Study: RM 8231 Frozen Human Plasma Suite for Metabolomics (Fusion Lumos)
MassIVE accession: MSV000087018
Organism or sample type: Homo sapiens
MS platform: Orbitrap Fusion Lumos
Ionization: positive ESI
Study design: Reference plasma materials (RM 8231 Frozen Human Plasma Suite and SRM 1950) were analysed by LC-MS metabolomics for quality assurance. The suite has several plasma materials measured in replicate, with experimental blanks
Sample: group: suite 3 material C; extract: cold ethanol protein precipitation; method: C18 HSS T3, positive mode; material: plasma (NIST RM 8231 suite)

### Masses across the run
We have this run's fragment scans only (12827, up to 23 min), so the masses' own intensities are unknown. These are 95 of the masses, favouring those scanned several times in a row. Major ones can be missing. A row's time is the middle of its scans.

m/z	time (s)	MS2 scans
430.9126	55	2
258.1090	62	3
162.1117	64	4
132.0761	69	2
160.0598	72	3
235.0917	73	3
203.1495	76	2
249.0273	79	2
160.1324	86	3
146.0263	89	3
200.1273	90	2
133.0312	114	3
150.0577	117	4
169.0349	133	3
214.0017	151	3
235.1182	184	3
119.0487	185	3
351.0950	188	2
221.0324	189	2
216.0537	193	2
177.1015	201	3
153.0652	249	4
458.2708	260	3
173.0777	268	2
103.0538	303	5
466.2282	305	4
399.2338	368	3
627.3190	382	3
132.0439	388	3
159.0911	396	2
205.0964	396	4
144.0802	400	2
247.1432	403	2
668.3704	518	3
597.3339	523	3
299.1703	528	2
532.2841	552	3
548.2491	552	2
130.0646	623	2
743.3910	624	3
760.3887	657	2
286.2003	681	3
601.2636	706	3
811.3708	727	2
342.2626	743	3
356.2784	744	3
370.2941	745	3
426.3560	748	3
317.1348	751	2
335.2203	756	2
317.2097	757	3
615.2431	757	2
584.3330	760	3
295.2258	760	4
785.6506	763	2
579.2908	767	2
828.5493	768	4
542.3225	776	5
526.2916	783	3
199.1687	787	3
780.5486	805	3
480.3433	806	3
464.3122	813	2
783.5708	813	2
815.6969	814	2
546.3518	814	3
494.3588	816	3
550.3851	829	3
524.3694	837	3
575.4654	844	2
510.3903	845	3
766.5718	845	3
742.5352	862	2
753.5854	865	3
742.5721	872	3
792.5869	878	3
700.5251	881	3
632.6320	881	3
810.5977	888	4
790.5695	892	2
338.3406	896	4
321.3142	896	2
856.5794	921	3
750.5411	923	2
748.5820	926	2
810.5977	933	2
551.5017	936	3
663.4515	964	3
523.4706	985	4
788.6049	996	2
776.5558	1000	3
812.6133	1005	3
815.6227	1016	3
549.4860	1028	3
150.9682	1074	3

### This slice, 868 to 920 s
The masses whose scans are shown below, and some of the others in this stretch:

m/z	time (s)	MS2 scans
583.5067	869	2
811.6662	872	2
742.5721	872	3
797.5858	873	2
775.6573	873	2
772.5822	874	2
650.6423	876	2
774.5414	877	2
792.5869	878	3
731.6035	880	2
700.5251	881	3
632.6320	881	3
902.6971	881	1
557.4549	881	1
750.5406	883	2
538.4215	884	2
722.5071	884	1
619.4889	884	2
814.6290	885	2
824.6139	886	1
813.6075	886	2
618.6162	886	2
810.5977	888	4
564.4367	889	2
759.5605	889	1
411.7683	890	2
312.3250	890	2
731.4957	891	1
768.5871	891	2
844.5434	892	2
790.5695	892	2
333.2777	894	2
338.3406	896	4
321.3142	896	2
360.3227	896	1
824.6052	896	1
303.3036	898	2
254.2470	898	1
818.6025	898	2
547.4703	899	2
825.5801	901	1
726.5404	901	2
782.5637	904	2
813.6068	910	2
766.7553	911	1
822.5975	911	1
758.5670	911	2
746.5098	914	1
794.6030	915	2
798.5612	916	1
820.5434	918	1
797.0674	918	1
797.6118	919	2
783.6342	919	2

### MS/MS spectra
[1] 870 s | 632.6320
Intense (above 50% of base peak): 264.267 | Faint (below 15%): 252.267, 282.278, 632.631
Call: Ion formula C42H82NO2+; adduct and structure open. Estimated probability 1.00. Likely class: Sphingolipids.
Peak assignments:
252.267: C17H34N+
264.267: C18H34N+
282.278: C18H36NO+
632.631: C42H82NO2+ precursor

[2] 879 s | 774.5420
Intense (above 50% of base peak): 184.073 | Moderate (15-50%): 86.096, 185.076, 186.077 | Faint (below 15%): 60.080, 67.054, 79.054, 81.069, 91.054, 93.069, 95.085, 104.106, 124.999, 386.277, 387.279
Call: Ion formula C45H77NO7P+; adduct and structure open. Estimated probability 0.98. Likely class: Glycerophospholipids.
Peak assignments:
60.080: C3H10N+
67.054: C5H7+
79.054: C6H7+
81.069: C6H9+
86.096: C5H12N+
91.054: C7H7+
93.069: C7H9+
95.085: C7H11+
104.106: C5H14NO+
124.999: C2H6O4P+
184.073: C5H15NO4P+

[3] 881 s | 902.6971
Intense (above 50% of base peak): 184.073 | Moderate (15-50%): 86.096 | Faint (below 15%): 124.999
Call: C54H97NO7P+; most likely C54H96NO7P as [M+H]+. No structure assigned. Estimated probability 0.84.
Peak assignments:
86.096: C5H12N+
124.999: C2H6O4P+
184.073: C5H15NO4P+

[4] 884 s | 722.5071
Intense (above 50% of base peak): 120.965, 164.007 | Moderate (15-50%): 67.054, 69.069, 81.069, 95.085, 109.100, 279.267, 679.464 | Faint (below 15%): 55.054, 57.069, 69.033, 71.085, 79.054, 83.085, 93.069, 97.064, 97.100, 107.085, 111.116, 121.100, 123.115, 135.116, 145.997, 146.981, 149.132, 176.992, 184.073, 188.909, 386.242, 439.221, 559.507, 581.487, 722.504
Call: Ion formula C39H74NNaO7P+; adduct and structure open. Estimated probability 0.92. Likely class: Glycerophospholipids.
Peak assignments:
55.054: C4H7+
57.069: C4H9+
67.054: C5H7+
69.033: C4H5O+
69.069: C5H9+
71.085: C5H11+
79.054: C6H7+
81.069: C6H9+
83.085: C6H11+
93.069: C7H9+
95.085: C7H11+
97.064: C6H9O+
97.100: C7H13+
107.085: C8H11+
109.100: C8H13+
111.116: C8H15+
121.100: C9H13+
123.115: C9H15+
135.116: C10H15+
145.997: C2H6NNaO3P+
146.981: C2H5NaO4P+
164.007: C2H8NNaO4P+
176.992: C3H7NaO5P+
279.267: C19H35O+
679.464: C37H69NaO7P+ (C2H5N lost)
722.504: C39H74NNaO7P+ precursor

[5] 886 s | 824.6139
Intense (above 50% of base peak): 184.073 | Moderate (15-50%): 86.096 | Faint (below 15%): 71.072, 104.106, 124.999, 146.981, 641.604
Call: C47H87NO8P+; most likely C47H86NO8P as [M+H]+. No structure assigned. Estimated probability 0.97.
Peak assignments:
86.096: C5H12N+
104.106: C5H14NO+
124.999: C2H6O4P+
184.073: C5H15NO4P+
641.604: C40H81O5+

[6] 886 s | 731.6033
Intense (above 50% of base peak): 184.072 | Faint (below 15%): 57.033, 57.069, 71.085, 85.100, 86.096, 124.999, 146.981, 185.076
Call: Ion formula C41H84N2O6P+; adduct and structure open. Estimated probability 1.00.
Peak assignments:
57.033: C3H5O+
57.069: C4H9+
71.085: C5H11+
85.100: C6H13+
86.096: C5H12N+
124.999: C2H6O4P+
184.072: C5H15NO4P+

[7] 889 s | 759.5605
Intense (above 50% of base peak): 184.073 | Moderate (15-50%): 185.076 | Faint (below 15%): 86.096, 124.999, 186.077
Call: Low-mass fragments fit 86.096 C5H12N+. Ranked ion formulas (unconfirmed): C41H80N2O8P+ 0.22. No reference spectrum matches.

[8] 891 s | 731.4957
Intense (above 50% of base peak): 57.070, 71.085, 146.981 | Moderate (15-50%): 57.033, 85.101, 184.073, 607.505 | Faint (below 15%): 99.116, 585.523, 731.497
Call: Ion formula C41H73NaO7P+; adduct and structure open. This ion alone may not settle the call. Estimated probability 0.93.
Peak assignments:
57.033: C3H5O+
57.070: C4H9+
71.085: C5H11+
85.101: C6H13+
99.116: C7H15+
146.981: C2H5NaO4P+
731.497: C41H73NaO7P+ precursor

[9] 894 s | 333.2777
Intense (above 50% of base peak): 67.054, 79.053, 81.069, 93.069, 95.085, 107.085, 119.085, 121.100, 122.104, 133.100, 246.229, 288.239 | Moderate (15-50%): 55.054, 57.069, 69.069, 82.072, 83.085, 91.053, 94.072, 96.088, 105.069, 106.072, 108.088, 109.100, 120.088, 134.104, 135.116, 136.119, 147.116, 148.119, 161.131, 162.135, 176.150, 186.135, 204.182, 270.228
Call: Ion formula C22H37O2+; adduct and structure open. Estimated probability 1.00.
Peak assignments:
55.054: C4H7+
57.069: C4H9+
67.054: C5H7+
69.069: C5H9+
79.053: C6H7+
81.069: C6H9+
83.085: C6H11+
91.053: C7H7+
93.069: C7H9+
95.085: C7H11+
105.069: C8H9+
107.085: C8H11+
109.100: C8H13+
119.085: C9H11+
121.100: C9H13+
133.100: C10H13+
135.116: C10H15+
147.116: C11H15+
161.131: C12H17+

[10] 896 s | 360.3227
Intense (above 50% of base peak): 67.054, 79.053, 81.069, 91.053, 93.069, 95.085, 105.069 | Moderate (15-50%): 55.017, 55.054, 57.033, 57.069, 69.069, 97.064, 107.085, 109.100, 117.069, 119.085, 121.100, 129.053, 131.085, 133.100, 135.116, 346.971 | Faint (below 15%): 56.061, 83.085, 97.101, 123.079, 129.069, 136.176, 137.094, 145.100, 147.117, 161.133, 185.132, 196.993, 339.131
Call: Ion formula C22H43NNaO+; adduct and structure open. This ion alone may not settle the call. Estimated probability 0.94.
Peak assignments:
55.017: C3H3O+
55.054: C4H7+
57.033: C3H5O+
57.069: C4H9+
67.054: C5H7+
69.069: C5H9+
79.053: C6H7+
81.069: C6H9+
83.085: C6H11+
91.053: C7H7+
93.069: C7H9+
95.085: C7H11+
97.064: C6H9O+
97.101: C7H13+
105.069: C8H9+
107.085: C8H11+
109.100: C8H13+
119.085: C9H11+
121.100: C9H13+
123.079: C8H11O+
133.100: C10H13+
135.116: C10H15+
137.094: C9H13O+
147.117: C11H15+

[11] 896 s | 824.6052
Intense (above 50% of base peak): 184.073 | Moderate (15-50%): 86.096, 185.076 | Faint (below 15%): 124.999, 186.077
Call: Tentative composition C47H85NO8P+.

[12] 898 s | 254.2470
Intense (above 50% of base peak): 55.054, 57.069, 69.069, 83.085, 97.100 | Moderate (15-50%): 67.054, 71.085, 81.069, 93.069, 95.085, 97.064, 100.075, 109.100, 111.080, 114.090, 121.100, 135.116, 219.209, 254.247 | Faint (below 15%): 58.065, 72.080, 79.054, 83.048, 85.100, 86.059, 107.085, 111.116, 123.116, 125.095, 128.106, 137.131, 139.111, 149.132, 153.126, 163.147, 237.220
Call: Ion formula C16H32NO+; adduct and structure open. Estimated probability 1.00.
Peak assignments:
55.054: C4H7+
57.069: C4H9+
58.065: C3H8N+
67.054: C5H7+
69.069: C5H9+
71.085: C5H11+
72.080: C4H10N+
79.054: C6H7+
81.069: C6H9+
83.048: C5H7O+
83.085: C6H11+
85.100: C6H13+
86.059: C4H8NO+
93.069: C7H9+
95.085: C7H11+
97.064: C6H9O+
97.100: C7H13+
100.075: C5H10NO+
107.085: C8H11+
109.100: C8H13+
111.080: C7H11O+
111.116: C8H15+
114.090: C6H12NO+
121.100: C9H13+
123.116: C9H15+
125.095: C8H13O+
128.106: C7H14NO+
135.116: C10H15+
137.131: C10H17+
139.111: C9H15O+
153.126: C10H17O+
219.209: C16H27+ (H2O + NH3 lost)
237.220: C16H29O+ (NH3 lost)
254.247: C16H32NO+ precursor

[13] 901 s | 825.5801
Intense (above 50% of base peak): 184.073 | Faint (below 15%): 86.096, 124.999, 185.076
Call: Likely the lipid PC 38:5;O (C46H82NO9P, [M+H]+). The selected precursor is its M+1 isotope peak. Estimated probability 0.86.

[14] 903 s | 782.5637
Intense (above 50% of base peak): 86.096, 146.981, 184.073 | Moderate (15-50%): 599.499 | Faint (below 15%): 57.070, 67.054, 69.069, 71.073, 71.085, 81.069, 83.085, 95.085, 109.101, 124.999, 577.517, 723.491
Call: C42H82NNaO8P+; most likely C42H82NO8P as [M+Na]+. No structure assigned. Estimated probability 0.74.
Peak assignments:
57.070: C4H9+
67.054: C5H7+
69.069: C5H9+
71.085: C5H11+
81.069: C6H9+
83.085: C6H11+
86.096: C5H12N+
95.085: C7H11+
109.101: C8H13+
146.981: C2H5NaO4P+
599.499: C39H67O4+

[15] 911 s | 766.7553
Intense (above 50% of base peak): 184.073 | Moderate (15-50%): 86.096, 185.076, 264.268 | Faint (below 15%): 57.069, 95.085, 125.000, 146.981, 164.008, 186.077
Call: Low-mass fragments fit 86.096 C5H12N+, 57.069 C4H9+. No formula scored well. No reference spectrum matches.

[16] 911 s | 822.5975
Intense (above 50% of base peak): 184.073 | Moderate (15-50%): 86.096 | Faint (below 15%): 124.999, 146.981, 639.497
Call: Tentative composition C47H85NO8P+.
Peak assignments:
86.096: C5H12N+
124.999: C2H6O4P+
184.073: C5H15NO4P+
639.497: C44H65NO2+•

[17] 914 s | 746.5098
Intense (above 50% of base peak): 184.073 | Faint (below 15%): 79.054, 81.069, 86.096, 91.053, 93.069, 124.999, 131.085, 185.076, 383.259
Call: Level 4: C43H73NO7P+.
Peak assignments:
79.054: C6H7+
81.069: C6H9+
86.096: C5H12N+
91.053: C7H7+
93.069: C7H9+
124.999: C2H6O4P+
131.085: C10H11+
184.073: C5H15NO4P+

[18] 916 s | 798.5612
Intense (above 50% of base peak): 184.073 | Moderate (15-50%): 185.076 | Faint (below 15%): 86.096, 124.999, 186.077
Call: [M+H]+ of PC 36:4;O, C44H80NO9P. Estimated probability 0.95.
Peak assignments:
86.096: C5H12N+
124.999: C2H6O4P+
184.073: C5H15NO4P+

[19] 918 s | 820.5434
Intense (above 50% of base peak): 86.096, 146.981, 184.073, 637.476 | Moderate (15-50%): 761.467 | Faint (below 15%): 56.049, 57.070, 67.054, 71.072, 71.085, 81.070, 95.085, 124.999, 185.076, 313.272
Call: Elutes with scan 18, and the two masses fit one molecule, C44H80NO9P, as [M+H]+ there and [M+Na]+ here. The ion is then C44H80NNaO9P+.
Peak assignments:
56.049: C3H6N+
57.070: C4H9+
67.054: C5H7+
71.085: C5H11+
81.070: C6H9+
86.096: C5H12N+
95.085: C7H11+
146.981: C2H5NaO4P+
313.272: C19H37O3+
761.467: C41H71NaO9P+ (C3H9N lost)

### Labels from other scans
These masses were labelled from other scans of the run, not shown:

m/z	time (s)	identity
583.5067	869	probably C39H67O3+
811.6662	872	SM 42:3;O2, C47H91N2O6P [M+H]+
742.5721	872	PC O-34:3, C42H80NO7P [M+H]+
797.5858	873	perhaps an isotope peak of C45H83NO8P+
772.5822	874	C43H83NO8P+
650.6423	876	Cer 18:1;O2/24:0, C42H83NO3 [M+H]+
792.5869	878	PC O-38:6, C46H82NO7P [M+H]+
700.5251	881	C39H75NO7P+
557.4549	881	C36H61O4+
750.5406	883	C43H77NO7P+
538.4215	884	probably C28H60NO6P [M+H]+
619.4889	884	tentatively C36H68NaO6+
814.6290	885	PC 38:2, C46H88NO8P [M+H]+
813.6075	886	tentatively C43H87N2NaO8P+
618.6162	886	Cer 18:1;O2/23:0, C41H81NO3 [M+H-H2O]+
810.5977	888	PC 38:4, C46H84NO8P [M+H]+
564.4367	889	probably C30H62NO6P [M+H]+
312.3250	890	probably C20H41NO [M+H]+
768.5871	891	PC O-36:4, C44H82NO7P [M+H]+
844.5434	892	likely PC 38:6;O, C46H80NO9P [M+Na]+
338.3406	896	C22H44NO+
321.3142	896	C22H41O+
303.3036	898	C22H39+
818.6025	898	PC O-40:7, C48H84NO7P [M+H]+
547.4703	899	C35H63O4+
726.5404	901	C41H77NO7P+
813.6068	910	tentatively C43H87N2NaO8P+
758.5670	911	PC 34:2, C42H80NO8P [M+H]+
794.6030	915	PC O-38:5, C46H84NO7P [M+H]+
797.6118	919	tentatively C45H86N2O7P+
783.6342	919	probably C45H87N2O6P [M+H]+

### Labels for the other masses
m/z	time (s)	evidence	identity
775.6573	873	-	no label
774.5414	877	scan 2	C45H77NO7P+
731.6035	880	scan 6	C41H84N2O6P+
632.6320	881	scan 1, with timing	probably [M+H-H2O]+ of the molecule that gives 650.6423 (Cer 18:1;O2/24:0)
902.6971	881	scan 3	probably C54H96NO7P [M+H]+
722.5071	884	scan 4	C39H74NNaO7P+
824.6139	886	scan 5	probably C47H86NO8P [M+H]+
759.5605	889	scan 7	no label
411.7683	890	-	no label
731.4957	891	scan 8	probably C41H73NaO7P+
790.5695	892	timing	probably [M+Na]+ of the molecule that gives 768.5871 (PC O-36:4)
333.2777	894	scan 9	C22H37O2+
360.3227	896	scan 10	probably C22H43NNaO+
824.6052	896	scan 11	perhaps an isotope peak of C47H85NO8P+
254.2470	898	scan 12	C16H32NO+
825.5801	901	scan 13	perhaps an isotope peak of C46H83NO9P+
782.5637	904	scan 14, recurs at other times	probably C42H82NO8P [M+Na]+ (perhaps background, or a peak's tail)
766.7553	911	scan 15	no label
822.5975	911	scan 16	tentatively C47H85NO8P+
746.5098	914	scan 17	C43H73NO7P+
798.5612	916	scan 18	PC 36:4;O, C44H80NO9P [M+H]+
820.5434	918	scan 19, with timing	probably [M+Na]+ of the molecule that gives 798.5612 (PC 36:4;O)
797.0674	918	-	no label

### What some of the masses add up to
- At 876 s, 2 masses probably come from one molecule, Cer 18:1;O2/24:0 (C42H83NO3): 650.6423 [M+H]+ and 632.6320 [M+H-H2O]+.
- At 891 s, 2 masses probably come from one molecule, PC O-36:4 (C44H82NO7P): 768.5871 [M+H]+ and 790.5695 [M+Na]+.
- At 916 s, 2 masses probably come from one molecule, PC 36:4;O (C44H80NO9P): 798.5612 [M+H]+ and 820.5434 [M+Na]+.